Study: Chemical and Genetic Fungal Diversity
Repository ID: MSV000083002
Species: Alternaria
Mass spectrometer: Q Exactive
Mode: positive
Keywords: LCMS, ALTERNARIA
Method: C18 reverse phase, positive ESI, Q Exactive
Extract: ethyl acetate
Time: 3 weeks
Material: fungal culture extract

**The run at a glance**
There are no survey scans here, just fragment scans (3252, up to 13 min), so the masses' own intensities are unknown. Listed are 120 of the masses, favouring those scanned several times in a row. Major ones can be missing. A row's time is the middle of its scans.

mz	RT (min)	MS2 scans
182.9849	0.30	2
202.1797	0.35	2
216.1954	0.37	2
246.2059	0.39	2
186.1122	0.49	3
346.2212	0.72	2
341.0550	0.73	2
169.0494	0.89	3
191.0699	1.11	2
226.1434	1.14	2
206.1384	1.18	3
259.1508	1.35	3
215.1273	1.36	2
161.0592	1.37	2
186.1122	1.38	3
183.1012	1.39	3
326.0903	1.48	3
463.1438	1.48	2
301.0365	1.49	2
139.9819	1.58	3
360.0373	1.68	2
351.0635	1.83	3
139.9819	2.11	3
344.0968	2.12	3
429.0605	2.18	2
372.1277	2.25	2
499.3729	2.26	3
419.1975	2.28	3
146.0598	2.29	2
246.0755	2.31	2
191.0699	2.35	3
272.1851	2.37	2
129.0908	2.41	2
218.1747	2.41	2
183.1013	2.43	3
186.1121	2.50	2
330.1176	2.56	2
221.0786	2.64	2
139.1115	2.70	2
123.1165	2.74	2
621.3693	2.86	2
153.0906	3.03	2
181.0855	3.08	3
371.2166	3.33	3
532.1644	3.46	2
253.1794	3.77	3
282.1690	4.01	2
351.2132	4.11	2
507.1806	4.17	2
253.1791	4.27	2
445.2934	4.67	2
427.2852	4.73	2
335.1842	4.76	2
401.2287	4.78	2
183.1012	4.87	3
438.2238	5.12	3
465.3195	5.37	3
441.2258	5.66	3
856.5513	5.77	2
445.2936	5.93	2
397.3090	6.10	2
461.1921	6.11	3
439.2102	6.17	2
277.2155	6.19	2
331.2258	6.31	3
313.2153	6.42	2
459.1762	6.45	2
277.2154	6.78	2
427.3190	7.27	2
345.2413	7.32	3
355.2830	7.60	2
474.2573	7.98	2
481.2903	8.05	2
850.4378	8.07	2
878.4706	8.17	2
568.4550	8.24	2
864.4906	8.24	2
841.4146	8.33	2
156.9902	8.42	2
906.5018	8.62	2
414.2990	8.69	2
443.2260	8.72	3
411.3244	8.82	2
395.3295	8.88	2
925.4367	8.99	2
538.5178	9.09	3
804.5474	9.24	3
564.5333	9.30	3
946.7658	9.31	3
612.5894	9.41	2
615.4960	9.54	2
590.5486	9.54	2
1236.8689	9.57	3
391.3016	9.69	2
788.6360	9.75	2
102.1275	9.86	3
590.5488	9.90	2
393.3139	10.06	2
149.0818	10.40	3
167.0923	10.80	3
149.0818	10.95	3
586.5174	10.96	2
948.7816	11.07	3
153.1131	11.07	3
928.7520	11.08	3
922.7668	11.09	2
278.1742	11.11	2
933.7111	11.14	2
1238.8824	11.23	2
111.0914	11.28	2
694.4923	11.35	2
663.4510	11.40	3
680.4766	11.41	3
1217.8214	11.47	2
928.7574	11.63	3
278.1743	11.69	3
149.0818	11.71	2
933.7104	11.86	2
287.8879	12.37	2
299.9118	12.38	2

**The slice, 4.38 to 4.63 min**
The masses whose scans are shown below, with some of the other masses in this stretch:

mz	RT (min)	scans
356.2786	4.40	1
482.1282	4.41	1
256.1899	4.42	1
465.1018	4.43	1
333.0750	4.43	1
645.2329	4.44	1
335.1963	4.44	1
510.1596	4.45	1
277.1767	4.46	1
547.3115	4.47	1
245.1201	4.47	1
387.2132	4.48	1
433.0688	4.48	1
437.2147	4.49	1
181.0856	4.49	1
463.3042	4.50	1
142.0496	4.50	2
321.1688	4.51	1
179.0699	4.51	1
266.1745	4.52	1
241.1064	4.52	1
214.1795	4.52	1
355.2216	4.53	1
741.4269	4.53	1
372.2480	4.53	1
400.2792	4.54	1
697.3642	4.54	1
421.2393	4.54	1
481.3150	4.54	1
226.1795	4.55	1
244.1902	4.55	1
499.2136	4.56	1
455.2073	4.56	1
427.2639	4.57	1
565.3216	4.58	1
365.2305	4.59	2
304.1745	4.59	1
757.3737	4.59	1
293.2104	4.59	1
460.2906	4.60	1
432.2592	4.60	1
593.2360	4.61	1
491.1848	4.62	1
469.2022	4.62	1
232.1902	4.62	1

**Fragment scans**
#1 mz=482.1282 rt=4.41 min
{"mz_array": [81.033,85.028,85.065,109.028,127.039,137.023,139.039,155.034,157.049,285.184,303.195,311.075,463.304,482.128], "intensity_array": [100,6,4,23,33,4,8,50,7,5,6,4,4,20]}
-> Ion formula probably C21H24NO12+.
Peak assignments: 81.033: C5H5O+; 85.028: C4H5O2+; 109.028: C6H5O2+; 127.039: C6H7O3+; 139.039: C7H7O3+; 155.034: C7H7O4+; 157.049: C7H9O4+; 311.075: C14H15O8+; 482.128: C21H24NO12+ precursor
Candidates for C21H20O12 [M+NH4]+, with the chance of each: O=C(OC1CC(O)(C(=O)O)CC(OC(=O)c2ccc(O)c(O)c2)C1O)c1ccc(O)c(O)c1, p=0.10; O=C(OC1CC(O)(C(=O)O)CC(O)C1OC(=O)c1ccc(O)c(O)c1)c1ccc(O)c(O)c1, p=0.06; something else, p=0.84

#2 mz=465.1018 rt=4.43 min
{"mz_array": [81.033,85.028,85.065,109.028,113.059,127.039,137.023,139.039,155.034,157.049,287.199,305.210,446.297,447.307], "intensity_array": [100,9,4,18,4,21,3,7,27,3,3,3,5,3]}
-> Ion formula probably C21H21O12+.
Peak assignments: 81.033: C5H5O+; 85.028: C4H5O2+; 85.065: C5H9O+; 109.028: C6H5O2+; 127.039: C6H7O3+; 139.039: C7H7O3+; 155.034: C7H7O4+

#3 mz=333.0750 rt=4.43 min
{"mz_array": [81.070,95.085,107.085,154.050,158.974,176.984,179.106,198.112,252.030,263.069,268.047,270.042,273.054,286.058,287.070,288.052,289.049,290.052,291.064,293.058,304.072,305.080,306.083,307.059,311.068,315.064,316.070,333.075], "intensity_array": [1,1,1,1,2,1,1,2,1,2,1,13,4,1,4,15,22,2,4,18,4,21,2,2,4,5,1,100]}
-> Ion formula C20H13O5+; adduct and structure open.
Peak assignments: 263.069: C17H11O3+ (C3H2O2 lost); 287.070: C19H11O3+ (CH2O2 lost); 291.064: C18H11O4+ (C2H2O lost); 304.072: C19H12O4+•; 305.080: C19H13O4+ (CO lost); 307.059: C18H11O5+ (C2H2 lost); 315.064: C20H11O4+ (H2O lost); 333.075: C20H13O5+ precursor
Candidates for C20H12O5 [M+H]+, with the chance of each: O=C1CCC(O)=c2c1c(O)cc1c3ccc(O)c4c3-c(ccc4=O)c21, p=0.22; 1,4,9-trihydroxy-1,2-dihydroperylene-3,10-dione, O=c1ccc2c3c(c4ccc(O)c5c(=O)ccc2c45)C(O)CC(O)=c13, p=0.20; Halenaquinone, CC12CCC(=O)c3coc(c31)C(=O)c1cc3c(cc12)C(=O)C=CC3=O, p=0.07; something else, p=0.51

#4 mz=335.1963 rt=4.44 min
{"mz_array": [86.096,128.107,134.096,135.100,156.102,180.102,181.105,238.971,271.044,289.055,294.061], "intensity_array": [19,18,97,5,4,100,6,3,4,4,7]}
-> C18H27N2O4+; most likely C18H26N2O4 as [M+H]+. No structure assigned. Likely class: Carboxylic acids and derivatives.
Peak assignments: 86.096: C5H12N+; 128.107: C7H14NO+; 134.096: C9H12N+; 156.102: C8H14NO2+; 180.102: C10H14NO2+
Candidates for C18H26N2O4 [M+H]+, with the chance of each: Simplicilliumtide H, CCC(C)C(NC(C)=O)C(=O)N(C)C(Cc1ccccc1)C(=O)O, p=0.24; CC(=O)NC(CC(C)C)C(=O)N(C)C(Cc1ccccc1)C(=O)O (in silico), p=0.06; something else, p=0.70

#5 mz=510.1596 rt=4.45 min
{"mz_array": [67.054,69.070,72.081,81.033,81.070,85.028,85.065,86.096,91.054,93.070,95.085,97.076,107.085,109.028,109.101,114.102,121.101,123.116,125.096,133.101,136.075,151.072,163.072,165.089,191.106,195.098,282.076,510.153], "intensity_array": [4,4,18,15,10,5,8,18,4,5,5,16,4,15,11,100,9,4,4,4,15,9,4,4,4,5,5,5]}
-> Low-mass fragments fit 136.075 C8H10NO+, 114.102 C5H12N3+, 109.101 C8H13+, 109.028 C6H5O2+, 97.076 C5H9N2+, 95.085 C7H11+, 93.070 C7H9+, 86.096 C5H12N+, 85.065 C5H9O+, 85.028 C4H5O2+, 81.070 C6H9+, 81.033 C5H5O+, 72.081 C4H10N+.

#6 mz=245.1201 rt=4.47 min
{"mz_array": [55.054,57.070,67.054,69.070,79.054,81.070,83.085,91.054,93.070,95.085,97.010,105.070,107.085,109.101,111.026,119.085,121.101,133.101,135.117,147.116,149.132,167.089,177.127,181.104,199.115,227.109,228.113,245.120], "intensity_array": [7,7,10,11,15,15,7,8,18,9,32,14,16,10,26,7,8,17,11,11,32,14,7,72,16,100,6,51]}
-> Ion formula C12H21O3S+; adduct and structure open.
Peak assignments: 55.054: C4H7+; 57.070: C4H9+; 67.054: C5H7+; 69.070: C5H9+; 79.054: C6H7+; 81.070: C6H9+; 83.085: C6H11+; 91.054: C7H7+; 93.070: C7H9+; 95.085: C7H11+; 97.010: C5H5S+; 105.070: C8H9+; 107.085: C8H11+; 109.101: C8H13+; 111.026: C6H7S+; 119.085: C9H11+; 133.101: C10H13+; 135.117: C10H15+; 147.116: C11H15+; 149.132: C11H17+ (CH4O3S lost); 167.089: C10H15S+ (C2H6O3 lost); 177.127: C12H17O+; 181.104: C11H17S+ (CH2O2 + H2O lost); 199.115: C11H19OS+ (CH2O2 lost); 227.109: C12H19O2S+ (H2O lost); 245.120: C12H21O3S+ precursor

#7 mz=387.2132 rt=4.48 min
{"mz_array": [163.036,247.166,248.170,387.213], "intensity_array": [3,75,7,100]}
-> C21H32NaO5+; most likely C21H32O5 as [M+Na]+. No structure assigned.
Peak assignments: 163.036: C7H8NaO3+; 247.166: C14H24NaO2+; 387.213: C21H32NaO5+ precursor
Candidates for C21H32O5 [M+Na]+, with the chance of each: Talarolutin B, CC1CC(=O)C2=C(O1)OC1(C)CCC3C(C)(C)C(O)CC(O)C3(C)C1C2, p=0.22; Tricycloalternarene 6a, CC(CCC(O)C(C)(C)O)C1=CCC2(C)OC3=C(CC12)C(=O)CCC3O, p=0.11; Tricycloalternarene E, CC(CO)CCCC(C)C1=CCC2(C)OC3=C(CC12O)C(=O)C(O)CC3, p=0.11; Tricycloalternarene 6b, CC(CCC(O)C(C)(C)O)C1=CCC2(C)OC3=C(CC12)C(=O)C(O)CC3, p=0.08; something else, p=0.48

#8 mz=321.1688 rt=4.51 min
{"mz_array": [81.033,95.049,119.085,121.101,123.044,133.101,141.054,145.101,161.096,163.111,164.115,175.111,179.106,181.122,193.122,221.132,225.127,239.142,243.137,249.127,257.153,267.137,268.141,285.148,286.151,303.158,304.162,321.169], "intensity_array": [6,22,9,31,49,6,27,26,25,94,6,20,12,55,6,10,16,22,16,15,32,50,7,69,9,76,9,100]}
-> C18H25O5+; most likely C18H24O5 as [M+H]+. No structure assigned.
Peak assignments: 81.033: C5H5O+; 95.049: C6H7O+; 119.085: C9H11+; 123.044: C7H7O2+; 133.101: C10H13+; 141.054: C7H9O3+; 145.101: C11H13+; 161.096: C11H13O+; 163.111: C11H15O+; 175.111: C12H15O+; 179.106: C11H15O2+; 181.122: C11H17O2+; 193.122: C12H17O2+; 221.132: C17H17+; 225.127: C16H17O+; 239.142: C17H19O+; 243.137: C16H19O2+ (C2H6O3 lost); 249.127: C18H17O+; 257.153: C17H21O2+ (CH2O2 + H2O lost); 267.137: C18H19O2+ (3 H2O lost); 285.148: C18H21O3+ (2 H2O lost); 303.158: C18H23O4+ (H2O lost); 321.169: C18H25O5+ precursor
Candidates for C18H24O5 [M+H]+, with the chance of each: CC12CCC3C(CCC4(O)C(O)C(=O)C=CC34O)C1CCC2=O, p=0.04; Tricycloalternarene L, CC(CCC(=O)O)C1=CCC2(C)OC3=C(CC12)C(=O)CCC3O, p=0.03; Tricycloalternarene a, CC(CCC(=O)O)C1=CCC2(C)OC3=C(CC12)C(=O)C(O)CC3, p=0.03; something else, p=0.90

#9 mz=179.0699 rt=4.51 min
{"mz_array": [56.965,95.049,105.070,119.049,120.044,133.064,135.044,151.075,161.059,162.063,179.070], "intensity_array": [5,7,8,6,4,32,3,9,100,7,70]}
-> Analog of 5-Methylmellein (Cc1ccc(O)c2c1CC(C)OC2=O); mass difference -14.0157, -CH2. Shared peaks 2, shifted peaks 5. That gives C10H10O3 ([M+H]+). Likely change: one CH2 fewer (demethylated form or lower homolog). The scaffold is a hypothesis.
Peak assignments: 105.070: C8H9+ (C2H2O3 lost); 133.064: C9H9O+ (CH2O2 lost); 151.075: C9H11O2+ (CO lost); 161.059: C10H9O2+ (H2O lost); 179.070: C10H11O3+ precursor

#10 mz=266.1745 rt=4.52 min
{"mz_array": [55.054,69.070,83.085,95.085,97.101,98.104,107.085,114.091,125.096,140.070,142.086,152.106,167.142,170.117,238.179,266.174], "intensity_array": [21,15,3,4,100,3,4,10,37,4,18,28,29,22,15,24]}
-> Ion formula C15H24NO3+; adduct and structure open.
Peak assignments: 55.054: C4H7+; 69.070: C5H9+; 97.101: C7H13+; 114.091: C6H12NO+; 125.096: C8H13O+; 140.070: C7H10NO2+; 142.086: C7H12NO2+; 152.106: C9H14NO+; 167.142: C11H19O+ (C4H5NO2 lost); 170.117: C9H16NO2+ (C6H8O lost); 238.179: C14H24NO2+ (CO lost); 266.174: C15H24NO3+ precursor

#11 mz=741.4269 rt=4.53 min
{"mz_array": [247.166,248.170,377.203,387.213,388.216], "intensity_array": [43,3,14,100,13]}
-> Candidate ion formulas, none certain: C39H62N2NaO10+ 0.27.

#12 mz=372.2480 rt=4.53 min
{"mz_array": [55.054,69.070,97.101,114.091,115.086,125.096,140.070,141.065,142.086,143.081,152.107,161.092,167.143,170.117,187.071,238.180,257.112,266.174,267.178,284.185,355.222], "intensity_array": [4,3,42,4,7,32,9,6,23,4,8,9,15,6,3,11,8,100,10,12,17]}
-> C18H34N3O5+; most likely C18H30N2O5 as [M+NH4]+. No structure assigned.
Peak assignments: 55.054: C4H7+; 97.101: C7H13+; 115.086: C5H11N2O+; 125.096: C8H13O+; 140.070: C7H10NO2+; 141.065: C6H9N2O2+; 142.086: C7H12NO2+; 152.107: C9H14NO+; 161.092: C6H13N2O3+; 167.143: C11H19O+; 170.117: C9H16NO2+; 238.180: C14H24NO2+; 257.112: C11H17N2O5+; 266.174: C15H24NO3+; 284.185: C15H26NO4+ (C3H8N2O lost); 355.222: C18H31N2O5+ (NH3 lost)

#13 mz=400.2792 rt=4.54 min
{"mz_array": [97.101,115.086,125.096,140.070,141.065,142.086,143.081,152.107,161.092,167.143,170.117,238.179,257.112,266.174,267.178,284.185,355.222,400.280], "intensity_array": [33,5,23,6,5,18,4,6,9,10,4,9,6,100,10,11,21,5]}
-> Candidate ion formulas, none certain: C20H38N3O5+ 0.57. The first would be C20H37N3O5 as [M+H]+. Under C20H38N3O5+: fragments: 355.222 C18H31N2O5+, 284.185 C15H26NO4+, 266.174 C15H24NO3+, 257.112 C11H17N2O5+, 238.179 C14H24NO2+, 170.117 C9H16NO2+, 167.143 C11H19O+, 161.092 C6H13N2O3+, 152.107 C9H14NO+, 142.086 C7H12NO2+, 141.065 C6H9N2O2+, 140.070 C7H10NO2+, 125.096 C8H13O+, 115.086 C5H11N2O+, 97.101 C7H13+. Mass differences fit C2H7N to 355.222.

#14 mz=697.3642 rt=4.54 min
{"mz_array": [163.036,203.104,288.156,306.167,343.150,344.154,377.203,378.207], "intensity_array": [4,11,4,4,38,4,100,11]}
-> Candidate ion formulas, none certain: C36H54N2NaO10+ 0.17.

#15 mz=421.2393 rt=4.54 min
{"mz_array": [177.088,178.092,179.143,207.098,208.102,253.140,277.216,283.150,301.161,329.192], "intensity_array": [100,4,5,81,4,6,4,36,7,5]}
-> Likely COCOCN(COC)c1nc(N(COC)COC)nc(N(COC)COC)n1 (C16H32N6O7, [M+H]+).
Peak assignments: 177.088: C7H9N6+; 179.143: C12H19O+; 207.098: C8H11N6O+; 283.150: C10H23N2O7+; 301.161: C11H21N6O4+; 329.192: C13H25N6O4+ (C3H8O3 lost)
Candidates for C16H32N6O7 [M+H]+, with the chance of each: COCOCN(COC)c1nc(N(COC)COC)nc(N(COC)COC)n1, p=0.74; something else, p=0.26

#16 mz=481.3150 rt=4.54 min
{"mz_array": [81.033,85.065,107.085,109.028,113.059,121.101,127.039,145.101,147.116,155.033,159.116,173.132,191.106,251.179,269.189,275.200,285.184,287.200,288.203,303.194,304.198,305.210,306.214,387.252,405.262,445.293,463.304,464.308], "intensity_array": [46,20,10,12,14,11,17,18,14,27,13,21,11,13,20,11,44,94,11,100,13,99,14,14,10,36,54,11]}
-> Ion formula C27H45O7+; adduct and structure open.
Peak assignments: 81.033: C5H5O+; 85.065: C5H9O+; 107.085: C8H11+; 109.028: C6H5O2+; 113.059: C6H9O2+; 127.039: C6H7O3+; 145.101: C11H13+; 147.116: C11H15+; 155.033: C7H7O4+; 159.116: C12H15+; 173.132: C13H17+; 191.106: C12H15O2+; 251.179: C19H23+; 275.200: C18H27O2+; 287.200: C19H27O2+; 303.194: C19H27O3+; 305.210: C19H29O3+; 387.252: C24H35O4+; 405.262: C24H37O5+ (C3H8O2 lost); 445.293: C27H41O5+ (2 H2O lost); 463.304: C27H43O6+ (H2O lost)

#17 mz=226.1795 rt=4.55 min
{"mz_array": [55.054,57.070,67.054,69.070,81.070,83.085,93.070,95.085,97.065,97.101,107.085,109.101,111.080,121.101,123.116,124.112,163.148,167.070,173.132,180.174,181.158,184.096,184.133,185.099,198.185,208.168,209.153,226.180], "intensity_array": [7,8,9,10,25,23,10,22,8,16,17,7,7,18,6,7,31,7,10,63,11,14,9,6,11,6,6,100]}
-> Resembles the [M+H-H2O]+ spectrum of FA 13:1;O2 (m/z 227.1642); the precursor differs by +HN -O. (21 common, 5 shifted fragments) That gives C13H24NO2+. The scaffold is a hypothesis.
Peak assignments: 55.054: C4H7+; 57.070: C4H9+; 67.054: C5H7+; 69.070: C5H9+; 81.070: C6H9+; 83.085: C6H11+; 93.070: C7H9+; 95.085: C7H11+; 97.065: C6H9O+; 97.101: C7H13+; 107.085: C8H11+; 109.101: C8H13+; 111.080: C7H11O+; 123.116: C9H15+; 124.112: C8H14N+; 163.148: C12H19+ (CH5NO2 lost); 180.174: C12H22N+ (CH2O2 lost); 181.158: C12H21O+ (CH3NO lost); 226.180: C13H24NO2+ precursor

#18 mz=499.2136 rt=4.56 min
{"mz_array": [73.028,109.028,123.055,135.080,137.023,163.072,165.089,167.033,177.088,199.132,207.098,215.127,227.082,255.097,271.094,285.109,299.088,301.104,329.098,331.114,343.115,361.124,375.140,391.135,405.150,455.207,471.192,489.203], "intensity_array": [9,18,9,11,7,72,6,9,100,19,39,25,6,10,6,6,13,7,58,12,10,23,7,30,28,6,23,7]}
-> Ion formula probably C22H36NaO11+. Another ion of the same compound would help confirm this.
Peak assignments: 73.028: C3H5O2+; 109.028: C6H5O2+; 135.080: C9H11O+; 137.023: C7H5O3+; 163.072: C8H12NaO2+; 165.089: C8H14NaO2+; 167.033: C8H7O4+; 177.088: C9H14NaO2+; 199.132: C11H19O3+; 207.098: C10H16NaO3+; 215.127: C11H19O4+

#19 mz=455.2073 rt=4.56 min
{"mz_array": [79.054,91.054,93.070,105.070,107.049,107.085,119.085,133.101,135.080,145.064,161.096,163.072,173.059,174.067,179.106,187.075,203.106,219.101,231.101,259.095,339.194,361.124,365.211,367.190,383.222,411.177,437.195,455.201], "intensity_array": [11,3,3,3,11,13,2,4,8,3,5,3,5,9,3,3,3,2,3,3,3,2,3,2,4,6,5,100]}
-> Candidate ion formulas, none certain: C27H27N4O3+ 0.09. Low-mass fragments fit 135.080 C9H11O+, 133.101 C10H13+, 119.085 C9H11+, 107.085 C8H11+, 107.049 C7H7O+, 105.070 C8H9+, 93.070 C7H9+, 91.054 C7H7+, 79.054 C6H7+.

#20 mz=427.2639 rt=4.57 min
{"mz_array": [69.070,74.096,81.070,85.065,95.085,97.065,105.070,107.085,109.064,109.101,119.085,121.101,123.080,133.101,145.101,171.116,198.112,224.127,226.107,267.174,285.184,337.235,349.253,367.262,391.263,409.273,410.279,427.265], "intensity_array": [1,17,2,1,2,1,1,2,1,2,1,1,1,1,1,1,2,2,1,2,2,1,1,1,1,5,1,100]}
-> Low-mass fragments fit 171.116 C13H15+, 145.101 C11H13+, 133.101 C10H13+, 123.080 C8H11O+, 119.085 C9H11+, 109.101 C8H13+, 109.064 C7H9O+, 107.085 C8H11+, 105.070 C8H9+, 97.065 C6H9O+, 95.085 C7H11+, 85.065 C5H9O+, 81.070 C6H9+, 74.096 C4H12N+, 69.070 C5H9+.

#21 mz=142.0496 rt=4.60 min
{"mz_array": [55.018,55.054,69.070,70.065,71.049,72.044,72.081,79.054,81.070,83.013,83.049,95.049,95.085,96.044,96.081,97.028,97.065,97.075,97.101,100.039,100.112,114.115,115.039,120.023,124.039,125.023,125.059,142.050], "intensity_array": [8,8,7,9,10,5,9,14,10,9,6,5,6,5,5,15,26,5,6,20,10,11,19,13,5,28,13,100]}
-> Ion formula C6H8NO3+; adduct and structure open.

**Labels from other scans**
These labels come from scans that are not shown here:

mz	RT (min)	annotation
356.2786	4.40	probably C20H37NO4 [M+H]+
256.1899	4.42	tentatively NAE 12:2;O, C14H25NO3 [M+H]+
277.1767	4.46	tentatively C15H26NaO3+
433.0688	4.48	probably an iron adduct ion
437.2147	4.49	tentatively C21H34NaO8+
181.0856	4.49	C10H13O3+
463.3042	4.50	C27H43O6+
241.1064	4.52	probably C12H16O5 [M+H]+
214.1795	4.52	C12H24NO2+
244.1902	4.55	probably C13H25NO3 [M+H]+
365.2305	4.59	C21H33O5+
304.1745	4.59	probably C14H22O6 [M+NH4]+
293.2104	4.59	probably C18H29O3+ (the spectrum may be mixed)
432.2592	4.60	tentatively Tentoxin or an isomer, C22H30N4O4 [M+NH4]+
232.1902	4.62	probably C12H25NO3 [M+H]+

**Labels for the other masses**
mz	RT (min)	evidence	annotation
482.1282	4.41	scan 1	tentatively C21H24NO12+
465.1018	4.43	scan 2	tentatively C21H21O12+
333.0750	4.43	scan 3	C20H13O5+
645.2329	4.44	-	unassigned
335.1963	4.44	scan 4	probably C18H26N2O4 [M+H]+
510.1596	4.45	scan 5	unassigned
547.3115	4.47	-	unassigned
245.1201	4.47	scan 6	C12H21O3S+
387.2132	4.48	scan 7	probably C21H32O5 [M+Na]+
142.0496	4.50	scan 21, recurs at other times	probably C6H8NO3+ (perhaps background, or a peak's tail)
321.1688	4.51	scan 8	probably C18H24O5 [M+H]+
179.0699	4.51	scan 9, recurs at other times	probably C10H10O3 [M+H]+ (perhaps background, or a peak's tail)
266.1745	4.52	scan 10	C15H24NO3+
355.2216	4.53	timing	probably [M+H]+ of the molecule that gives 372.2480 (C18H30N2O5)
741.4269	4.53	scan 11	unassigned
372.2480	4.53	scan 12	probably C18H30N2O5 [M+NH4]+
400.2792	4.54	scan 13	unassigned
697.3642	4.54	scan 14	unassigned
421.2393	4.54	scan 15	likely COCOCN(COC)c1nc(N(COC)COC)nc(N(COC)COC)n1, C16H32N6O7 [M+H]+, usually a lab contaminant
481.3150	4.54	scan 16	C27H45O7+
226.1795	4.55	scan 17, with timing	probably [M+H-H2O]+ of the molecule that gives 244.1902 (C13H25NO3)
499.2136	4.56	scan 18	tentatively C22H36NaO11+
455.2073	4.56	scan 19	unassigned
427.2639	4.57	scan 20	unassigned
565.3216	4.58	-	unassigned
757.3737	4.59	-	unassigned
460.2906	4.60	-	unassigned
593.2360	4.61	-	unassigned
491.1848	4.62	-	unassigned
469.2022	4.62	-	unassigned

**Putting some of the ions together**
- At 4.53 min, 2 masses probably come from one molecule, C18H30N2O5: 372.2480 [M+NH4]+ and 355.2216 [M+H]+.
- At 4.55 min, 2 masses probably come from one molecule, C13H25NO3: 244.1902 [M+H]+ and 226.1795 [M+H-H2O]+.